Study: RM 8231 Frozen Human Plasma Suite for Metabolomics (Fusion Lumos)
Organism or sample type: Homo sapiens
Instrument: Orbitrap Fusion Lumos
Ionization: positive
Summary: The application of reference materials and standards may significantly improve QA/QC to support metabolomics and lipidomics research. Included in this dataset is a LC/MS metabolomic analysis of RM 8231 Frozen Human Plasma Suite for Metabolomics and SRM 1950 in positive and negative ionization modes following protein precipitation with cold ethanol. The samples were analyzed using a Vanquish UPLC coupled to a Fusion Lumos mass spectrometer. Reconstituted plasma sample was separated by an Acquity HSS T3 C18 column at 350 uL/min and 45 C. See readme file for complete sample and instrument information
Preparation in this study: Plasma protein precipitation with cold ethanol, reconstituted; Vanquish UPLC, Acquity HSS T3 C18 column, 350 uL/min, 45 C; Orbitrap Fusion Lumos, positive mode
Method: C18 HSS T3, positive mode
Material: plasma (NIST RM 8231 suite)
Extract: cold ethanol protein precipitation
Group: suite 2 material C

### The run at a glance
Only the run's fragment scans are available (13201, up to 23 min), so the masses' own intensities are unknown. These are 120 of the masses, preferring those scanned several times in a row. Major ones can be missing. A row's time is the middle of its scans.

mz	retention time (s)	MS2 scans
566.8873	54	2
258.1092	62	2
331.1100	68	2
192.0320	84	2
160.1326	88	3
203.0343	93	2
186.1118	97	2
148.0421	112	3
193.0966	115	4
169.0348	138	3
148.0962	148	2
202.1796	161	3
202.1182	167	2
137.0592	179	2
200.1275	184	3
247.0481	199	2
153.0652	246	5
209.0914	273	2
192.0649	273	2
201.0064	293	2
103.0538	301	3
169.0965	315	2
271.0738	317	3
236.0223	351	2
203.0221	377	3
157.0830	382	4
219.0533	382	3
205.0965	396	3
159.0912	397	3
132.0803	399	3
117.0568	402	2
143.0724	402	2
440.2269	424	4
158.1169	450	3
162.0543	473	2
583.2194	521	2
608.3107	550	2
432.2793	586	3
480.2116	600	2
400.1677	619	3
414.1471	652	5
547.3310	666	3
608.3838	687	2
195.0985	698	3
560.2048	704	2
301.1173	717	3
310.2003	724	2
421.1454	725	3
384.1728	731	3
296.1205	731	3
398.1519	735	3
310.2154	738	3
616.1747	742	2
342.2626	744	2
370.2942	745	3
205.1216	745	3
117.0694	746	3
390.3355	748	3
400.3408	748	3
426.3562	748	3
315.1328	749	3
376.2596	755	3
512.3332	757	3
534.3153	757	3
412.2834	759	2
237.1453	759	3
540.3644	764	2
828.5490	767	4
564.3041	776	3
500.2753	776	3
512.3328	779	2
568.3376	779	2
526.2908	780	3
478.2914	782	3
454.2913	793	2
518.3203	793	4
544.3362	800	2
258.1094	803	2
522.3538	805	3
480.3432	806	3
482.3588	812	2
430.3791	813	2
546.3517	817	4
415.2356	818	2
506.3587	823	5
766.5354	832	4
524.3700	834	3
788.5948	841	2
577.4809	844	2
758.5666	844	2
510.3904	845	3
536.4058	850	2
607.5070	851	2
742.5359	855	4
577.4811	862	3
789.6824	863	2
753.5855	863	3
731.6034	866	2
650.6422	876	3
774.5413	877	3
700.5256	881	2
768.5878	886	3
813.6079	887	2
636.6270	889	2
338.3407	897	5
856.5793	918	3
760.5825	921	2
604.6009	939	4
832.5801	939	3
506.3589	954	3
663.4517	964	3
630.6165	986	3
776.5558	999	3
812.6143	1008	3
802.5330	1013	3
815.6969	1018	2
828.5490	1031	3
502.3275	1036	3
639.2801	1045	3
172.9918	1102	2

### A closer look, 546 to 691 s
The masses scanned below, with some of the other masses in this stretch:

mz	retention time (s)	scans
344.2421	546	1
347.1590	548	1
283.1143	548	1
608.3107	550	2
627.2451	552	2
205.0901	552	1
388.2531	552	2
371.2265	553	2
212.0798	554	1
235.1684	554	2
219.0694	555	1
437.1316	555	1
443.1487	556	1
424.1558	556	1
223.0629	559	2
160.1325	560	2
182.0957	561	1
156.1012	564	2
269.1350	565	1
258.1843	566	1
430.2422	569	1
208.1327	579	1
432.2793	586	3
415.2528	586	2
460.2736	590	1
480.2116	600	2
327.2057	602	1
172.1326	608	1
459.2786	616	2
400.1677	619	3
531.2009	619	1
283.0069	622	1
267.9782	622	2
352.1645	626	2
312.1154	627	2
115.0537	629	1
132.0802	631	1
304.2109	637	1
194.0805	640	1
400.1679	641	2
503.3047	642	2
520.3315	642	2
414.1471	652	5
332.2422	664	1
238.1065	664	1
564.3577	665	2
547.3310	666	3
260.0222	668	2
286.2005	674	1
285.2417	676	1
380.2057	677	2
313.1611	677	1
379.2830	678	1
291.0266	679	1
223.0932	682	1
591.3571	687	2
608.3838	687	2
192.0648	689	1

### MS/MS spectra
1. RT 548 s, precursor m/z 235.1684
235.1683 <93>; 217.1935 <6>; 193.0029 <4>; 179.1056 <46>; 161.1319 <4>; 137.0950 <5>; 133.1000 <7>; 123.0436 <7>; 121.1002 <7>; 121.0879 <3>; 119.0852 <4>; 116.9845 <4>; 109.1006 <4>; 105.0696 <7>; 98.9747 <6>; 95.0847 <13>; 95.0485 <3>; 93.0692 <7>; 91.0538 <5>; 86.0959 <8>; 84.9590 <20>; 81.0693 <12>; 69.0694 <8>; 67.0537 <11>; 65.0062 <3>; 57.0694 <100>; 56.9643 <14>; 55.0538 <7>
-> Tentatively 3,5-Ditert-butyl-4-hydroxybenzaldehyde, CC(C)(C)c1cc(C=O)cc(C(C)(C)C)c1O or a related isomer (C15H22O2, [M+H]+). (p = 0.53).
Assigned peaks: 55.0538 C4H7+; 57.0694 C4H9+; 67.0537 C5H7+; 69.0694 C5H9+; 81.0693 C6H9+; 91.0538 C7H7+; 93.0692 C7H9+; 95.0847 C7H11+; 105.0696 C8H9+; 109.1006 C8H13+; 121.1002 C9H13+; 123.0436 C7H7O2+; 133.1000 C10H13+; 137.0950 C9H13O+ (C6H10O lost); 161.1319 C12H17+ (C3H6O2 lost); 179.1056 C11H15O2+ (C4H8 lost); 235.1683 C15H23O2+ precursor
Possible structures for C15H22O2 [M+H]+ (probability): 36% 3,5-Ditert-butyl-4-hydroxybenzaldehyde, CC(C)(C)c1cc(C=O)cc(C(C)(C)C)c1O; 12% 3,5-Di-tert-butylsalicylaldehyde, CC(C)(C)c1cc(C=O)c(O)c(C(C)(C)C)c1; 52% none of these

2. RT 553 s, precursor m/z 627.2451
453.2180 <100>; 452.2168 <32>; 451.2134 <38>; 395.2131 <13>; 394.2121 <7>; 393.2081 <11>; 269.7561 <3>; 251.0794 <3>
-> Composition C24H44NaO17+; not identified further. Another ion of the same compound would help confirm this.

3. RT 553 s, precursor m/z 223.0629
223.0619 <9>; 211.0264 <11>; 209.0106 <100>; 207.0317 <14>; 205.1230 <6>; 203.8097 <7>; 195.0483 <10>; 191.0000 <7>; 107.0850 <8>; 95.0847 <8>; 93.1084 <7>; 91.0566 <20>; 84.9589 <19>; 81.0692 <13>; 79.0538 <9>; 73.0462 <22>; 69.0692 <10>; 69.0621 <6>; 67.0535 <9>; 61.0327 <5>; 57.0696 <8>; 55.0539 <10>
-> By mass alone: 107.0850 C8H11+, 95.0847 C7H11+, 81.0692 C6H9+, 79.0538 C6H7+, 69.0692 C5H9+, 67.0535 C5H7+, 57.0696 C4H9+, 55.0539 C4H7+.

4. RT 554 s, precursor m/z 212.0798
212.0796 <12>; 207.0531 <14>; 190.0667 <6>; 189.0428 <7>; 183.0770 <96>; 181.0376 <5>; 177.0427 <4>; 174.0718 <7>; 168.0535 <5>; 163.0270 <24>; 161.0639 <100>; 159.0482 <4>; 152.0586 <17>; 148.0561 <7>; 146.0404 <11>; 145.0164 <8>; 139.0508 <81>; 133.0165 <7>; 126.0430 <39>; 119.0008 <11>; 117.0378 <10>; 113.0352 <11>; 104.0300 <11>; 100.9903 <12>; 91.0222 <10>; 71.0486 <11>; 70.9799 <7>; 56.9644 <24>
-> Neutral losses: C2H4O2 to 152.0586. By mass alone: 71.0486 C4H7O+.

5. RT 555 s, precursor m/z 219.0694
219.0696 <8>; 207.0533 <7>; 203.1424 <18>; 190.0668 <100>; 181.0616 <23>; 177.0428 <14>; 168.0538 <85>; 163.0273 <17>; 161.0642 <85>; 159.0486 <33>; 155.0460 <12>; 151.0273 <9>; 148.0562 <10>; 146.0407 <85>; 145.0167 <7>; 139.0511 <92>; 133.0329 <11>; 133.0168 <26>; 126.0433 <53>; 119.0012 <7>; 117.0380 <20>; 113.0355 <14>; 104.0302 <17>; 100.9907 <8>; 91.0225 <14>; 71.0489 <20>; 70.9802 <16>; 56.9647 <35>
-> Neutral losses: C2H4O2 to 159.0486. By mass alone: 71.0489 C4H7O+.

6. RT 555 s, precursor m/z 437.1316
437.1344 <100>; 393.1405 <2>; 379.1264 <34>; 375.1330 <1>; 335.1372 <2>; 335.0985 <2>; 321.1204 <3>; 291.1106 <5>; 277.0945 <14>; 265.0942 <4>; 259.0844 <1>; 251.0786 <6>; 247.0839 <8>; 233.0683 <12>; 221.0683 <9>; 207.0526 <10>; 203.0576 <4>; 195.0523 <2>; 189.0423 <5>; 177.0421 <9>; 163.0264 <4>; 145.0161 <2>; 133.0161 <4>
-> Reads as metal adduct ion. (p = 0.59)

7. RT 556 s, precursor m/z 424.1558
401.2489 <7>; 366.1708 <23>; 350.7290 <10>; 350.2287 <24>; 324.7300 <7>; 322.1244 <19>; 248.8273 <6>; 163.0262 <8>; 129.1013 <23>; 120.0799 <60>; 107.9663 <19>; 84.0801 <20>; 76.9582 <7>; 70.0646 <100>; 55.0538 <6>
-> Candidate ion formulas, none certain: C19H27ClN5O2S+ 0.10. By mass alone: 129.1013 C6H13N2O+, 120.0799 C8H10N+, 84.0801 C5H10N+, 70.0646 C4H8N+, 55.0538 C4H7+.

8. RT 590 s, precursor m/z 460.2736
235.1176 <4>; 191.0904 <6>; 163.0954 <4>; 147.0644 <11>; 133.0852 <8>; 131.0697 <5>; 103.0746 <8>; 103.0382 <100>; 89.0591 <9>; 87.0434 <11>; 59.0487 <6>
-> Ion C19H42NO11+, likely [M+NH4]+ of C19H38O11; structure open. (p = 0.90).
Assigned peaks: 59.0487 C3H7O+; 87.0434 C4H7O2+; 89.0591 C4H9O2+; 103.0382 C4H7O3+; 103.0746 C5H11O2+; 131.0697 C6H11O3+; 133.0852 C6H13O3+; 147.0644 C6H11O4+; 191.0904 C8H15O5+
Possible structures for C19H38O11 [M+NH4]+ (probability): 9% O=C(O)CCOCCOCCOCCOCCOCCOCCOCCOCCO; 4% COC(=O)COCCOCCOCCOCCOCCOCCOCCOCCO; 87% none of these

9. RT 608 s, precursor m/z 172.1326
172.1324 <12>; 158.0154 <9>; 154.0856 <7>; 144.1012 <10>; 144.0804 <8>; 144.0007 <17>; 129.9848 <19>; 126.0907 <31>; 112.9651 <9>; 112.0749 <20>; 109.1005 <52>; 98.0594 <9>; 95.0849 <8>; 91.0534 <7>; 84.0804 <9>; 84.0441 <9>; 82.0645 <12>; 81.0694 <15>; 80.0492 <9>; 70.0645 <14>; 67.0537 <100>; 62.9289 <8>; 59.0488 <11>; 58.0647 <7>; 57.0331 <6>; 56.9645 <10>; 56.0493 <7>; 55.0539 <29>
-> Ion C9H18NO2+, likely [M+H]+ of C9H17NO2; structure open. (p = 0.82).
Assigned peaks: 55.0539 C4H7+; 56.0493 C3H6N+; 57.0331 C3H5O+; 58.0647 C3H8N+; 59.0488 C3H7O+; 67.0537 C5H7+; 70.0645 C4H8N+; 80.0492 C5H6N+; 81.0694 C6H9+ (C3H9NO2 lost); 82.0645 C5H8N+ (C4H10O2 lost); 84.0441 C4H6NO+ (C5H12O lost); 84.0804 C5H10N+ (C4H8O2 lost); 91.0534 C7H7+; 95.0849 C7H11+ (C2H7NO2 lost); 98.0594 C5H8NO+ (C4H10O lost); 109.1005 C8H13+ (CH5NO2 lost); 112.0749 C6H10NO+ (C3H8O lost); 126.0907 C7H12NO+ (C2H6O lost); 144.1012 C7H14NO2+ (C2H4 lost); 172.1324 C9H18NO2+ precursor
Possible structures for C9H17NO2 [M+H]+ (probability): 6% 1-Amino-4-ethylcyclohexanecarboxylic acid, CCC1CCC(N)(C(=O)O)CC1; 5% 2-aminonon-5-enoic acid, CCCC=CCCC(N)C(=O)O; 4% gabapentin, NCC1(CC(=O)O)CCCCC1; 85% none of these

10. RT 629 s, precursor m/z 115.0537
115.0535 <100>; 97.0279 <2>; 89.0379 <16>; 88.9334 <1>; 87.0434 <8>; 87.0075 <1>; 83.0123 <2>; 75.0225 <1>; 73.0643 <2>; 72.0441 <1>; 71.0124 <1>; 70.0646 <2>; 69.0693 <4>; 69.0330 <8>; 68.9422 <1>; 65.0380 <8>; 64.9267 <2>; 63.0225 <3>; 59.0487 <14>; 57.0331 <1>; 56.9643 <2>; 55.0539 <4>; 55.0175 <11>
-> By mass alone: 89.0379 C7H5+, 63.0225 C5H3+.

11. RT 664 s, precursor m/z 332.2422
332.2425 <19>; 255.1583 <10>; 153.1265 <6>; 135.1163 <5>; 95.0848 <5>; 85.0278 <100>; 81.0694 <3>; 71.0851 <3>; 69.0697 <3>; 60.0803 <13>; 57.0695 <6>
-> Fragments are those of a acylcarnitine. Mass fits CAR 10:0;O, C17H33NO5, as [M+H]+.
Assigned peaks: 57.0695 C4H9+; 60.0803 C3H10N+; 85.0278 C4H5O2+; 95.0848 C7H11+; 135.1163 C10H15+; 153.1265 C10H17O+; 255.1583 C14H23O4+; 332.2425 C17H34NO5+ precursor

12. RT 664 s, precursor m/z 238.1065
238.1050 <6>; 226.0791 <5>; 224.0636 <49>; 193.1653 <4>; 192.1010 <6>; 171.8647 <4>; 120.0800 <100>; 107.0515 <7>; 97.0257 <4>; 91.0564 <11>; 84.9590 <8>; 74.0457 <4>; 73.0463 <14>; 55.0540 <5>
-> Ion C12H16NO4+, likely [M+H]+ of C12H15NO4; structure open. (p = 0.98). Likely class: Carboxylic acids and derivatives.
Assigned peaks: 55.0540 C4H7+; 120.0800 C8H10N+; 192.1010 C11H14NO2+ (CH2O2 lost); 238.1050 C12H16NO4+ precursor
Possible structures for C12H15NO4 [M+H]+ (probability): 18% N-lactoyl-phenylalanine, CC(O)C(=O)NC(Cc1ccccc1)C(=O)O; 82% none of these

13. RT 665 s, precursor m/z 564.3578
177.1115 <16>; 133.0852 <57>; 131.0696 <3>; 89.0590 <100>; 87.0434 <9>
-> Putatively dodecaethylene glycol (C24H50O13, [M+NH4]+): OCCOCCOCCOCCOCCOCCOCCOCCOCCOCCOCCOCCO. Belongs to Organic oxygen compounds > Organooxygen compounds.
Assigned peaks: 87.0434 C4H7O2+; 89.0590 C4H9O2+; 131.0696 C6H11O3+; 133.0852 C6H13O3+; 177.1115 C8H17O4+

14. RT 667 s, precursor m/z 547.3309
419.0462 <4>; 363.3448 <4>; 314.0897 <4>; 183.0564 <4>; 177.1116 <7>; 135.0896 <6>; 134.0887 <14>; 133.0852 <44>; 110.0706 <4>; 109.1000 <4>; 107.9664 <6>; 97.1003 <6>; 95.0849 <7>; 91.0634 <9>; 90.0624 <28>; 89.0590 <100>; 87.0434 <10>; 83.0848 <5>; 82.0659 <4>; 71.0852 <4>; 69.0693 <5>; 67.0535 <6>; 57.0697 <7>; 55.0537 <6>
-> Comes out with scan 13, and together they fit one molecule, C24H50O13, as [M+NH4]+ there and [M+H]+ here. [M+H]+ of C24H50O13, probably dodecaethylene glycol, OCCOCCOCCOCCOCCOCCOCCOCCOCCOCCOCCOCCO. (p = 0.85). Likely class: Organooxygen compounds.
Assigned peaks: 55.0537 C4H7+; 57.0697 C4H9+; 67.0535 C5H7+; 69.0693 C5H9+; 83.0848 C6H11+; 87.0434 C4H7O2+; 89.0590 C4H9O2+; 95.0849 C7H11+; 97.1003 C7H13+; 133.0852 C6H13O3+; 177.1116 C8H17O4+
Possible structures for C24H50O13 [M+H]+ (probability): 85% dodecaethylene glycol, OCCOCCOCCOCCOCCOCCOCCOCCOCCOCCOCCOCCO; 15% none of these

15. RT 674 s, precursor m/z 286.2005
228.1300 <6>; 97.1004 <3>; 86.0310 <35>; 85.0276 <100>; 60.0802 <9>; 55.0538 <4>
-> Lipid: CAR 8:1 (C15H27NO4, [M+H]+). Double-bond position and branching are not determined.
Assigned peaks: 60.0802 C3H10N+; 85.0276 C4H5O2+

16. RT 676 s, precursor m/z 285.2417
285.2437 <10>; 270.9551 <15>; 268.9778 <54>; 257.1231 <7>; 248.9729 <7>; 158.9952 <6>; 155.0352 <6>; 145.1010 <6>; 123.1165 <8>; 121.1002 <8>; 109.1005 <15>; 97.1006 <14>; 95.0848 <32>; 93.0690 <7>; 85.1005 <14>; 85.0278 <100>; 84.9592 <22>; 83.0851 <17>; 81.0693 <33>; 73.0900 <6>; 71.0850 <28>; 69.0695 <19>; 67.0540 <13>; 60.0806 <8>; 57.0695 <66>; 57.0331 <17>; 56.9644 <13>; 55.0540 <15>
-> Composition C17H33O3+; not identified further. (p = 1.00).
Assigned peaks: 55.0540 C4H7+; 57.0331 C3H5O+; 57.0695 C4H9+; 67.0540 C5H7+; 69.0695 C5H9+; 71.0850 C5H11+; 81.0693 C6H9+; 83.0851 C6H11+; 85.0278 C4H5O2+; 85.1005 C6H13+; 93.0690 C7H9+; 95.0848 C7H11+; 97.1006 C7H13+; 109.1005 C8H13+; 121.1002 C9H13+; 123.1165 C9H15+; 145.1010 C11H13+; 285.2437 C17H33O3+ precursor

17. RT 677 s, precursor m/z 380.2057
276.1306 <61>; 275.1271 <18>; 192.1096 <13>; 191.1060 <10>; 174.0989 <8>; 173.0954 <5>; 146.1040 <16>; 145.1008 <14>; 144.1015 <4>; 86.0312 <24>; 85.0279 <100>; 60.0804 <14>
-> Ion C20H30NO6+, likely [M+H]+ of C20H29NO6; structure open. (p = 0.76). Likely class: Fatty Acyls.
Assigned peaks: 60.0804 C3H10N+; 85.0279 C4H5O2+; 144.1015 C7H14NO2+; 145.1008 C11H13+; 173.0954 C12H13O+; 191.1060 C12H15O2+

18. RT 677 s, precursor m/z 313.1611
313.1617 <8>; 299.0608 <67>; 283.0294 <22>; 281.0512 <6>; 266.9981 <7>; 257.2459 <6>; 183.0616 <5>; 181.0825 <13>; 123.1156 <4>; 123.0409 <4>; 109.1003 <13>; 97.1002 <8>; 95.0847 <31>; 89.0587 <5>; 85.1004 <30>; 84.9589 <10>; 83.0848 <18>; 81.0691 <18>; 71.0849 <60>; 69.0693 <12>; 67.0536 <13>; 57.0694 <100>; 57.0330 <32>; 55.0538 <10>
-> Best ion formula, uncertain: C14H26NaO6+. This spectrum alone may not be enough to confirm it. (p = 0.66).
Assigned peaks: 55.0538 C4H7+; 57.0330 C3H5O+; 57.0694 C4H9+; 67.0536 C5H7+; 69.0693 C5H9+; 71.0849 C5H11+; 81.0691 C6H9+; 83.0848 C6H11+; 85.1004 C6H13+; 89.0587 C4H9O2+; 95.0847 C7H11+; 97.1002 C7H13+; 109.1003 C8H13+; 123.1156 C9H15+; 181.0825 C8H14NaO3+; 183.0616 C7H12NaO4+; 313.1617 C14H26NaO6+ precursor

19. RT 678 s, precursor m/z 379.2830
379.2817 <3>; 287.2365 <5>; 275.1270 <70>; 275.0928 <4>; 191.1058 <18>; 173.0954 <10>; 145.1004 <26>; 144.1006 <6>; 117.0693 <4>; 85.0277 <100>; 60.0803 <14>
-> Best ion formula, uncertain: C23H39O4+. This spectrum alone may not be enough to confirm it. (p = 0.54).
Assigned peaks: 85.0277 C4H5O2+; 117.0693 C9H9+; 145.1004 C11H13+; 173.0954 C12H13O+; 191.1058 C12H15O2+; 379.2817 C23H39O4+ precursor

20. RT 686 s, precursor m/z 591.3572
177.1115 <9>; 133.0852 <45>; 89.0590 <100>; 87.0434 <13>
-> Level 2: HO-PEG13-OH | C26H54O14 | [M+H]+ | OCCOCCOCCOCCOCCOCCOCCOCCOCCOCCOCCOCCOCCO.
Assigned peaks: 87.0434 C4H7O2+; 89.0590 C4H9O2+; 133.0852 C6H13O3+; 177.1115 C8H17O4+

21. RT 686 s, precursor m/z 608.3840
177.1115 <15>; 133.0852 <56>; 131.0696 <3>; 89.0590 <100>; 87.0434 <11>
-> Comes out with scan 20, and the two masses fit one molecule, C26H54O14, as [M+H]+ there and [M+NH4]+ here. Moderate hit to HO-PEG13-OH, OCCOCCOCCOCCOCCOCCOCCOCCOCCOCCOCCOCCOCCO; C26H54O14 as [M+NH4]+. The formula is firmer than the structure.
Assigned peaks: 87.0434 C4H7O2+; 89.0590 C4H9O2+; 133.0852 C6H13O3+; 177.1115 C8H17O4+

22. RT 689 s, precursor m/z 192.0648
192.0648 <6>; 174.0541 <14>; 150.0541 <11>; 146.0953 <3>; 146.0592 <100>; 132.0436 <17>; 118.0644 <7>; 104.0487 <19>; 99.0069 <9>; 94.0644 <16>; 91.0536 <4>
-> Ion C10H10NO3+, likely [M+H]+ of C10H9NO3; structure open. (p = 0.87).
Assigned peaks: 94.0644 C6H8N+ (C4H2O3 lost); 99.0069 C4H3O3+ (C6H7N lost); 104.0487 C7H6N+ (C3H4O3 lost); 118.0644 C8H8N+ (C2H2O3 lost); 132.0436 C8H6NO+ (C2H4O2 lost); 146.0592 C9H8NO+ (CH2O2 lost); 150.0541 C8H8NO2+ (C2H2O lost); 174.0541 C10H8NO2+ (H2O lost); 192.0648 C10H10NO3+ precursor

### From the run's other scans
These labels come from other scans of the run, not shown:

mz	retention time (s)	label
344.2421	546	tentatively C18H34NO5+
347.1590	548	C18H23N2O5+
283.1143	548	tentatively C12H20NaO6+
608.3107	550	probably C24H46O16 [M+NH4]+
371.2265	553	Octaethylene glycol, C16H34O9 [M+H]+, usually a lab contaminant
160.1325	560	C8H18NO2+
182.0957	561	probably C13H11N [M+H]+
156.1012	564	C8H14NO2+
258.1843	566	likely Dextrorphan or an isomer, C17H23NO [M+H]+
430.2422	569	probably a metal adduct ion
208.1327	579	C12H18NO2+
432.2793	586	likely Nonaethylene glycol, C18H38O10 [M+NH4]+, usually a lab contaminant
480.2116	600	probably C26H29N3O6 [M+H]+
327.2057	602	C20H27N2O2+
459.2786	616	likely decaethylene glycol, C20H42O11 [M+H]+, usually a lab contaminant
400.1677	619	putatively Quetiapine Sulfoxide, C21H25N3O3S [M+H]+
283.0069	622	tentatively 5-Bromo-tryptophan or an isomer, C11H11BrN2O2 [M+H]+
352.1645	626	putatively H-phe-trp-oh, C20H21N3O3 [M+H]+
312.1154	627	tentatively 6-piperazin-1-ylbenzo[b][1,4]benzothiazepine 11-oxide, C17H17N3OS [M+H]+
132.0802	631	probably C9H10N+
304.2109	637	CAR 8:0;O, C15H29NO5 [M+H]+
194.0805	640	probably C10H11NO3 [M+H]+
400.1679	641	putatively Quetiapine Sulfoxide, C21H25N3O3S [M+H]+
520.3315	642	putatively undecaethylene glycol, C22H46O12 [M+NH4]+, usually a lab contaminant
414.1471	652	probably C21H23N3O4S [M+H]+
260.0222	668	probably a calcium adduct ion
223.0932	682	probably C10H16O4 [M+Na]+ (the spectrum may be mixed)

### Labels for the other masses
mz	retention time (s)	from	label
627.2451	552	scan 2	probably C24H44NaO17+
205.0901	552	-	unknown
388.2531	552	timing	probably [M+NH4]+ of the molecule that gives 371.2265 (Octaethylene glycol), usually a lab contaminant
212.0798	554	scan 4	unknown
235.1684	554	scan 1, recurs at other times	tentatively 3,5-Ditert-butyl-4-hydroxybenzaldehyde or an isomer, C15H22O2 [M+H]+, usually a lab contaminant (perhaps background, or a peak's tail)
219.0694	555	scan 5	unknown
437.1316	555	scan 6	probably a metal adduct ion
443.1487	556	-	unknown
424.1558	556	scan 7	unknown
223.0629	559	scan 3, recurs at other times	unknown (perhaps background, or a peak's tail)
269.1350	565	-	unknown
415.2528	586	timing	probably [M+H]+ of the molecule that gives 432.2793 (likely Nonaethylene glycol), usually a lab contaminant
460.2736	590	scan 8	probably C19H38O11 [M+NH4]+
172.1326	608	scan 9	probably C9H17NO2 [M+H]+
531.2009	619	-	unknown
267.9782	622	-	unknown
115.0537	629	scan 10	unknown
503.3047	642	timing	probably [M+H]+ of the molecule that gives 520.3315 (putatively undecaethylene glycol), usually a lab contaminant
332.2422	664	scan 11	CAR 10:0;O, C17H33NO5 [M+H]+
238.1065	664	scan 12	probably C12H15NO4 [M+H]+
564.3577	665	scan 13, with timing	probably [M+NH4]+ of the molecule that gives 547.3310 (likely dodecaethylene glycol), usually a lab contaminant
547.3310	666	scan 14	likely dodecaethylene glycol, C24H50O13 [M+H]+, usually a lab contaminant
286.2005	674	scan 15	CAR 8:1, C15H27NO4 [M+H]+
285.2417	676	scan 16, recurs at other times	C17H33O3+ (perhaps background, or a peak's tail)
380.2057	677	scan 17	probably C20H29NO6 [M+H]+
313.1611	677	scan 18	tentatively C14H26NaO6+
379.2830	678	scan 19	tentatively C23H39O4+
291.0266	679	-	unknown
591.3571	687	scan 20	putatively HO-PEG13-OH, C26H54O14 [M+H]+, usually a lab contaminant
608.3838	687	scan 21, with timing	probably [M+NH4]+ of the molecule that gives 591.3571 (putatively HO-PEG13-OH), usually a lab contaminant
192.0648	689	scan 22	probably C10H9NO3 [M+H]+

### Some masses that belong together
- At 553 s, 2 masses probably come from one molecule, Octaethylene glycol (C16H34O9), usually a lab contaminant: 371.2265 [M+H]+ and 388.2531 [M+NH4]+.
- At 586 s, 2 masses probably come from one molecule, likely Nonaethylene glycol (C18H38O10), usually a lab contaminant: 432.2793 [M+NH4]+ and 415.2528 [M+H]+.
- At 642 s, 2 masses probably come from one molecule, putatively undecaethylene glycol (C22H46O12), usually a lab contaminant: 520.3315 [M+NH4]+ and 503.3047 [M+H]+.
- At 666 s, 2 masses probably come from one molecule, likely dodecaethylene glycol (C24H50O13), usually a lab contaminant: 547.3310 [M+H]+ and 564.3577 [M+NH4]+.
- At 687 s, 2 masses probably come from one molecule, putatively HO-PEG13-OH (C26H54O14), usually a lab contaminant: 591.3571 [M+H]+ and 608.3838 [M+NH4]+.